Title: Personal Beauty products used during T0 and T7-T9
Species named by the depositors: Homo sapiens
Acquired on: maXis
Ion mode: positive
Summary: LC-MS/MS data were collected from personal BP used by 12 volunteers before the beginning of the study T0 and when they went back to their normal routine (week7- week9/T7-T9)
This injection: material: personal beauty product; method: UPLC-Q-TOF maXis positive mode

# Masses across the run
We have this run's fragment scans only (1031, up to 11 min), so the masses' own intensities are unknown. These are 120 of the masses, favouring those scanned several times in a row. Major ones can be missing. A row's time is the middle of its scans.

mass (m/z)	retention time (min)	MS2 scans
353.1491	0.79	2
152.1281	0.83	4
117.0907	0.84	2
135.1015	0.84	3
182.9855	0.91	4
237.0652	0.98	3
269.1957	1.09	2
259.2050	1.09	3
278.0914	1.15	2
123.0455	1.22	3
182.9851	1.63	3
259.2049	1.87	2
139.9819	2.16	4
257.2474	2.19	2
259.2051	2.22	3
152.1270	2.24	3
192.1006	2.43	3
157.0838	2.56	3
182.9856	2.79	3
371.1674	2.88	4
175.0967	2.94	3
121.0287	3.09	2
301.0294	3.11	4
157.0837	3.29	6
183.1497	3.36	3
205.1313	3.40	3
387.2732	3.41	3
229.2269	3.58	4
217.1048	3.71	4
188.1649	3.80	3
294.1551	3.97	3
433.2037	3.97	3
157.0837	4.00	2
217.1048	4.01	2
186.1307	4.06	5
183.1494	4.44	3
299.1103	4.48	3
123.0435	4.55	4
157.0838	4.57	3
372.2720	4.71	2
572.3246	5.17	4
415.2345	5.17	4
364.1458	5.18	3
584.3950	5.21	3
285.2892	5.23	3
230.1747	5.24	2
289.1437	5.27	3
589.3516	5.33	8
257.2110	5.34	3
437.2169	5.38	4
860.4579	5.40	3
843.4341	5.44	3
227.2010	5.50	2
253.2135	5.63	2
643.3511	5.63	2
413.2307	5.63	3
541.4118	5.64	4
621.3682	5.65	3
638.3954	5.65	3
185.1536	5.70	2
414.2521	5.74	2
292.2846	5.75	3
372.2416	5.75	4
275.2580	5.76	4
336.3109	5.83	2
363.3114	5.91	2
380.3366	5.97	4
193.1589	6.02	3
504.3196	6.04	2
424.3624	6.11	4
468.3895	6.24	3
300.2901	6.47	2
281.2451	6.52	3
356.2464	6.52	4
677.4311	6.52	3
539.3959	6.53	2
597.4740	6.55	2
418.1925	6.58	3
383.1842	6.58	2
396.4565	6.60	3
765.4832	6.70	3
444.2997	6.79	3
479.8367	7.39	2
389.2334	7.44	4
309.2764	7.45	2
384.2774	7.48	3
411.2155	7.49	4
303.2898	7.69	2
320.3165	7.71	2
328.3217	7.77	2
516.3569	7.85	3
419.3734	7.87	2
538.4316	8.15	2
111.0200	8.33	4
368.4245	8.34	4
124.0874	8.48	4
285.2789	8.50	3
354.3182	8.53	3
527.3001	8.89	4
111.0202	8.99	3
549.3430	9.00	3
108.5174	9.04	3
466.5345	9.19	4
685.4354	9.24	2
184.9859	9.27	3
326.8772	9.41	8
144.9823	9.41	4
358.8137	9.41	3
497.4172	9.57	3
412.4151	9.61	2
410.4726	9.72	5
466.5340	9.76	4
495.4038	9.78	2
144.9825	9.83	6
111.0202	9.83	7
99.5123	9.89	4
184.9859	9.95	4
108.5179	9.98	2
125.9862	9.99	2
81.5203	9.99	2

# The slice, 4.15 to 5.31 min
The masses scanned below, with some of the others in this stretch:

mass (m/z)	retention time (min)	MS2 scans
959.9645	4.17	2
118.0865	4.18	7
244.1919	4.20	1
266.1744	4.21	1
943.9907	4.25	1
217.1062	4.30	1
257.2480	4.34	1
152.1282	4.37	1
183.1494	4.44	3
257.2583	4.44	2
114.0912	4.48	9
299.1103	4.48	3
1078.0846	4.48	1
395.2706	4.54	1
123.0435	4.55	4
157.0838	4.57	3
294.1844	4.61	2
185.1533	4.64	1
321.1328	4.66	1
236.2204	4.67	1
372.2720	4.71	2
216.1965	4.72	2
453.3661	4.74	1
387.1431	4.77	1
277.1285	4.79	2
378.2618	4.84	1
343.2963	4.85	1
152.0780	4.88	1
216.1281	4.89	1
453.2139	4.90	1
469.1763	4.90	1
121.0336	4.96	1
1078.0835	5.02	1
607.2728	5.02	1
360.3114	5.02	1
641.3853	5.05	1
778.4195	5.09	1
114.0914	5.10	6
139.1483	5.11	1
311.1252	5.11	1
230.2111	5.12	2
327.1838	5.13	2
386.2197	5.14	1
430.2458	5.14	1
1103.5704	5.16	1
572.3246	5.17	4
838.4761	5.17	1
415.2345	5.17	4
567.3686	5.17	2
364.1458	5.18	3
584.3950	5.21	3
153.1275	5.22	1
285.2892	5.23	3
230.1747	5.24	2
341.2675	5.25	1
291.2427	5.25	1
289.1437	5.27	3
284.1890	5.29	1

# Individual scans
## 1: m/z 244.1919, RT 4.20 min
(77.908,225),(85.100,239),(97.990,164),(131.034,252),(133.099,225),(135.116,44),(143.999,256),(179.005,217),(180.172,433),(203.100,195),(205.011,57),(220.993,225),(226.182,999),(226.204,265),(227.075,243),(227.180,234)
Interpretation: Ion formula probably C13H26NO3+. A better scan would help confirm this. Much of the strong signal is not assigned to this ion.

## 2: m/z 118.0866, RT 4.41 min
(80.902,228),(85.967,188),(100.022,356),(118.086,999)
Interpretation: Ion formula probably C5H12NO2+.

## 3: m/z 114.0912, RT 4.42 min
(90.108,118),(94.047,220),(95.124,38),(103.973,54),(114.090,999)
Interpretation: Ion formula probably C6H12NO+.

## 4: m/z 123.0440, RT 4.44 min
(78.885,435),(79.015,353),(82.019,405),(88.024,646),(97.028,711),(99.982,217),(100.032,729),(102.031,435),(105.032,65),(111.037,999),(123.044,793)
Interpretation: Ion formula probably C7H7O2+. This spectrum alone may not be enough to confirm it. Much of the strong signal is not assigned to this ion.

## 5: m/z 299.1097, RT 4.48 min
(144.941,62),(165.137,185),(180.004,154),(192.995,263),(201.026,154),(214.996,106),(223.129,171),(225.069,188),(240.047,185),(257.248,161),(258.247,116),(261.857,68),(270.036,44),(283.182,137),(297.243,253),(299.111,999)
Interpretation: Composition C12H20NaO7+; not identified further. This ion alone may not settle the call. Much of the strong signal is not assigned to this ion.

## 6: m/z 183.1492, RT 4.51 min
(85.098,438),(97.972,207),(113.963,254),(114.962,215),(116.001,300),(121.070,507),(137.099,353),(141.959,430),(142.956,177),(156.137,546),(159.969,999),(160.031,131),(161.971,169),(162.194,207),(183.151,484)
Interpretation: Ion formula probably C10H19N2O+. This spectrum alone may not be enough to confirm it. Much of the strong signal is not assigned to this ion.

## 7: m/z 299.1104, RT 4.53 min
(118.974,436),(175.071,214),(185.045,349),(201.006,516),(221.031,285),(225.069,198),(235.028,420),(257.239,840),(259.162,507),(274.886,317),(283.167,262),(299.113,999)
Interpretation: Composition C12H20NaO7+; not identified further. This ion alone may not settle the call. Much of the strong signal is not assigned to this ion.

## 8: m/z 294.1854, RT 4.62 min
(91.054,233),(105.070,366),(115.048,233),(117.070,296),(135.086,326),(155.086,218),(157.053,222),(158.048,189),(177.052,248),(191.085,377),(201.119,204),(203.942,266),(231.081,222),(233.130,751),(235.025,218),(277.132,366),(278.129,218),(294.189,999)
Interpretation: Candidate ion formulas, none certain: C20H24NO+, score 0.66. If right, neutral C20H23NO, [M+H]+. Under C20H24NO+: fragment formulas: 233.130 C18H17+, 191.085 C15H11+, 155.086 C12H11+, 117.070 C9H9+, 105.070 C8H9+, 91.054 C7H7+.

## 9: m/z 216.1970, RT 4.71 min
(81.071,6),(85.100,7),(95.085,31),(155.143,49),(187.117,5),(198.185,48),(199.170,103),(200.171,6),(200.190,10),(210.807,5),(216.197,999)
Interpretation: Composition C12H26NO2+; not identified further. Estimated probability 1.00. Likely class: Organonitrogen compounds.
Assigned peaks: 85.100 C6H13+ | 95.085 C7H11+ | 155.143 C10H19O+ (C2H7NO lost) | 198.185 C12H24NO+ (H2O lost) | 199.170 C12H23O2+ (NH3 lost) | 216.197 C12H26NO2+ (precursor)

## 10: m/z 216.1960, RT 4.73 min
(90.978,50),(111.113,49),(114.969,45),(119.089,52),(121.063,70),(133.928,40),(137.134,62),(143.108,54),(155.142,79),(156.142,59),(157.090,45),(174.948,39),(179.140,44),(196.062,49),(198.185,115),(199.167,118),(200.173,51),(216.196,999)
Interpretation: Ion C12H26NO2+, likely [M+H]+ of C12H25NO2; structure open.

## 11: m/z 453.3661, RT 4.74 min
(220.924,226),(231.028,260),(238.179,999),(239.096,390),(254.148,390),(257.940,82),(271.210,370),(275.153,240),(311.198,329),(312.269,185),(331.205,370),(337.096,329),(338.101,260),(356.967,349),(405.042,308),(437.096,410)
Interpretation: Elutes with scan 10, and the two masses fit one molecule, C12H25NO2, as [M+H]+ there and [2M+Na]+ here. That would make the ion C24H50N2NaO4+.

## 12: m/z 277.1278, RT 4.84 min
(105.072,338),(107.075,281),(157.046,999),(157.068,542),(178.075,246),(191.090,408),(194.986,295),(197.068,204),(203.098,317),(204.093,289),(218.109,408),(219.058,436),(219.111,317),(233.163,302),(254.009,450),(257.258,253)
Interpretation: Composition C12H21O7+; not identified further. A better scan would help confirm this. Much of the strong signal is not assigned to this ion.

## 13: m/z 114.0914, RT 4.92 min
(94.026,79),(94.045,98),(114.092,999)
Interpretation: Ion formula probably C6H12NO+. A better scan would help confirm this.

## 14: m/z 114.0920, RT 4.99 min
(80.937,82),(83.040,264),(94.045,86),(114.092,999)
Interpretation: Composition C6H12NO+; not identified further. A better scan would help confirm this.

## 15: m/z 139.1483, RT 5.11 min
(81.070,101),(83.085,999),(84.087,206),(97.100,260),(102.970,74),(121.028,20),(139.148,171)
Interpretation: Composition C10H19+; not identified further. Estimated probability 1.00.
Ranked candidates for C10H20O [M+H-H2O]+: 8% 2,7-dimethyloct-6-en-2-ol, CC(C)=CCCCC(C)(C)O | 5% 1,2,4,4-tetramethylcyclohexan-1-ol, CC1CC(C)(C)CCC1(C)O | 4% Menthol(-), CC1CCC(C(C)C)C(O)C1 | 83% something else
Assigned peaks: 81.070 C6H9+ (C4H10 lost) | 83.085 C6H11+ (C4H8 lost) | 97.100 C7H13+ (C3H6 lost) | 139.148 C10H19+ (precursor)

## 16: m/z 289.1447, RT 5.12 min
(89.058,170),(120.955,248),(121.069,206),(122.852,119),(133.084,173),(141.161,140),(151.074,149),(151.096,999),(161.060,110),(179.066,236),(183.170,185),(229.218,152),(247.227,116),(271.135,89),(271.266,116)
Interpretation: Candidate ion formulas, none certain: C17H21O4+, score 0.62. If right, neutral C17H20O4, [M+H]+. Under C17H21O4+: fragment formulas: 271.135 C17H19O3+, 161.060 C10H9O2+, 151.096 C6H15O4+, 151.074 C9H11O2+.

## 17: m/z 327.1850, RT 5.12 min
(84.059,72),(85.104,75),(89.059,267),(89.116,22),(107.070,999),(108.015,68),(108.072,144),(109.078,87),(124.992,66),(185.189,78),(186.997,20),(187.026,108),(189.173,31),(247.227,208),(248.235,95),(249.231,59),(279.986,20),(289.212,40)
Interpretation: Neutral losses: SO3 to 247.227. Fragments with one fitting formula: 107.070 C4H11O3+, 89.059 C4H9O2+. Often a marker: 89.059 (polyethylene glycol unit); isomers are possible.

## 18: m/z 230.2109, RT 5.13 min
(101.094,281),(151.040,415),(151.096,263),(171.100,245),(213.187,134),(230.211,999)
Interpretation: Ion formula probably C13H28NO2+. A better scan would help confirm this.

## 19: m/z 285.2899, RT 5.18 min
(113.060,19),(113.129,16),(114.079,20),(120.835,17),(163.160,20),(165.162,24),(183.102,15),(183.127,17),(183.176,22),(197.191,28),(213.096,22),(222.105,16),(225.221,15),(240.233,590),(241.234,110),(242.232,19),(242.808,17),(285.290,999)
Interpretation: Ion C17H37N2O+, likely [M+H]+ of C17H36N2O; structure open. Estimated probability 0.96.
Assigned peaks: 197.191 C13H25O+ (C4H12N2 lost) | 240.233 C15H30NO+ (C2H7N lost) | 285.290 C17H37N2O+ (precursor)

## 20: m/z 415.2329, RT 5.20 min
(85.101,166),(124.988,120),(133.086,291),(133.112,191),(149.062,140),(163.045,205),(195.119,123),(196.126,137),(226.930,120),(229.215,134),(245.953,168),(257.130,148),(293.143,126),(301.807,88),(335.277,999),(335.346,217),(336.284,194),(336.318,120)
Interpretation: Neutral losses: SO3 to 335.277. Fragments with one fitting formula: 85.101 C6H13+.

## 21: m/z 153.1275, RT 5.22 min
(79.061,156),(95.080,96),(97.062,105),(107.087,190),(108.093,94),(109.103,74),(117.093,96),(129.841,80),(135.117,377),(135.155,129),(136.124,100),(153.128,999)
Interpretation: Ion C10H17O+, likely [M+H]+ of C10H16O; structure open. Estimated probability 0.93.
Ranked candidates for C10H16O [M+H]+: 23% Pulegone, CC(C)=C1CCC(C)CC1=O | 77% something else
Assigned peaks: 107.087 C8H11+ (C2H6O lost) | 135.117 C10H15+ (H2O lost) | 153.128 C10H17O+ (precursor)

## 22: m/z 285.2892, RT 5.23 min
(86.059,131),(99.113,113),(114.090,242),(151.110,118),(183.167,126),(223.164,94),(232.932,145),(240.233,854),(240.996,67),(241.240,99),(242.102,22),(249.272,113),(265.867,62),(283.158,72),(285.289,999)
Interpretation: Ion C17H37N2O+, likely [M+H]+ of C17H36N2O; structure open. A better scan would help confirm this. Estimated probability 0.89.
Assigned peaks: 86.059 C4H8NO+ | 151.110 C10H15O+ | 240.233 C15H30NO+ (C2H7N lost) | 285.289 C17H37N2O+ (precursor)

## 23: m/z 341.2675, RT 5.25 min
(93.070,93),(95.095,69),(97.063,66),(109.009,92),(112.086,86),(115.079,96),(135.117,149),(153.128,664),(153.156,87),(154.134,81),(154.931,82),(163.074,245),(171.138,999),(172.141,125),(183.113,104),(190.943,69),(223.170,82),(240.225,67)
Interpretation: Ion formula probably C20H37O4+. Estimated probability 0.57.
Assigned peaks: 93.070 C7H9+ | 135.117 C10H15+ | 153.128 C10H17O+ | 163.074 C10H11O2+ | 171.138 C10H19O2+ | 223.170 C14H23O2+

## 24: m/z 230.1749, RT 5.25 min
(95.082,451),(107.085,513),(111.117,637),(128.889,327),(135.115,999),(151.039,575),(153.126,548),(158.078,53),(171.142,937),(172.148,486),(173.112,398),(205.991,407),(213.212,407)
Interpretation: Ion formula probably C12H24NO3+.

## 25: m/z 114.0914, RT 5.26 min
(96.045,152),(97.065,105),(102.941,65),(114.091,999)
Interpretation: Composition C6H12NO+; not identified further.

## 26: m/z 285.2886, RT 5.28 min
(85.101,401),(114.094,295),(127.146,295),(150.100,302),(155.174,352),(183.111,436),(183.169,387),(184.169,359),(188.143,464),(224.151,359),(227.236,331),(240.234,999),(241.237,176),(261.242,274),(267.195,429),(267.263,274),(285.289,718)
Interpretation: Composition C17H37N2O+; not identified further. A better scan would help confirm this. Much of the strong signal is not assigned to this ion.

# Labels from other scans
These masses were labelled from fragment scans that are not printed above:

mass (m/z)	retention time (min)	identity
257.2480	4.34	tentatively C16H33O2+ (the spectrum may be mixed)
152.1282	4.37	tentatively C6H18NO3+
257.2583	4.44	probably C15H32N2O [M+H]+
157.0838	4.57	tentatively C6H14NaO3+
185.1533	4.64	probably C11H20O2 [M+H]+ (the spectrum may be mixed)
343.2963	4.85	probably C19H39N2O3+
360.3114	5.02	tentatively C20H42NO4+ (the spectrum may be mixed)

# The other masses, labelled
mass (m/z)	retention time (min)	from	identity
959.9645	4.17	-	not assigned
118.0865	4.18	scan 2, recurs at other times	tentatively C5H12NO2+ (perhaps background, or a peak's tail)
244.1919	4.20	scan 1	tentatively C13H26NO3+ (the spectrum may be mixed)
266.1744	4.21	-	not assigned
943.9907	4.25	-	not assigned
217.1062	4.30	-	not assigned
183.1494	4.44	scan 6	tentatively C10H19N2O+ (the spectrum may be mixed)
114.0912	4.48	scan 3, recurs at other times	tentatively C6H12NO+ (perhaps background, or a peak's tail)
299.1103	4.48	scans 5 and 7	probably C12H20NaO7+ (the spectrum may be mixed)
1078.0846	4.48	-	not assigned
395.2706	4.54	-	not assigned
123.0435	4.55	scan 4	tentatively C7H7O2+ (the spectrum may be mixed)
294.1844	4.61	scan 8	not assigned
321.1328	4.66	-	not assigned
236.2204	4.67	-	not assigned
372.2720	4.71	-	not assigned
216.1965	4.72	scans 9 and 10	probably C12H25NO2 [M+H]+
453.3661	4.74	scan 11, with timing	probably [2M+Na]+ of the molecule that gives 216.1965 (C12H25NO2)
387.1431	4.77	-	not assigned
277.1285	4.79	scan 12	probably C12H21O7+ (the spectrum may be mixed)
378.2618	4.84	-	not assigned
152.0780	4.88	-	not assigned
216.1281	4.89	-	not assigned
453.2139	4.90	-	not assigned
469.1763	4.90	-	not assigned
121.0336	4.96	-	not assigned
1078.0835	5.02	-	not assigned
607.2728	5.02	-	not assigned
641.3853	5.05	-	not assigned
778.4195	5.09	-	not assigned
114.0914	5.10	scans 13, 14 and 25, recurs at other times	tentatively C6H12NO+ (perhaps background, or a peak's tail)
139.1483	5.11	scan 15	C10H19+
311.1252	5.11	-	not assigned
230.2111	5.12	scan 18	tentatively C13H28NO2+
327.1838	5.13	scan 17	not assigned
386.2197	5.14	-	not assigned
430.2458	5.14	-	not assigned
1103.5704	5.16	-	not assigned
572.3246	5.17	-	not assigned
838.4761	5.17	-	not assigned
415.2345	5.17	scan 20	not assigned
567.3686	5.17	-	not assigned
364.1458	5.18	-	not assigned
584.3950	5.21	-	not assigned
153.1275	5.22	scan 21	probably C10H16O [M+H]+
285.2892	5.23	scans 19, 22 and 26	probably C17H36N2O [M+H]+
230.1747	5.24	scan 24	tentatively C12H24NO3+
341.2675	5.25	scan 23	tentatively C20H37O4+
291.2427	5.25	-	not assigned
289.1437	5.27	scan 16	not assigned
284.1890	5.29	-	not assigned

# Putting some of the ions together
- At 4.72 min, 2 masses probably come from one molecule, C12H25NO2: 216.1965 [M+H]+ and 453.3661 [2M+Na]+.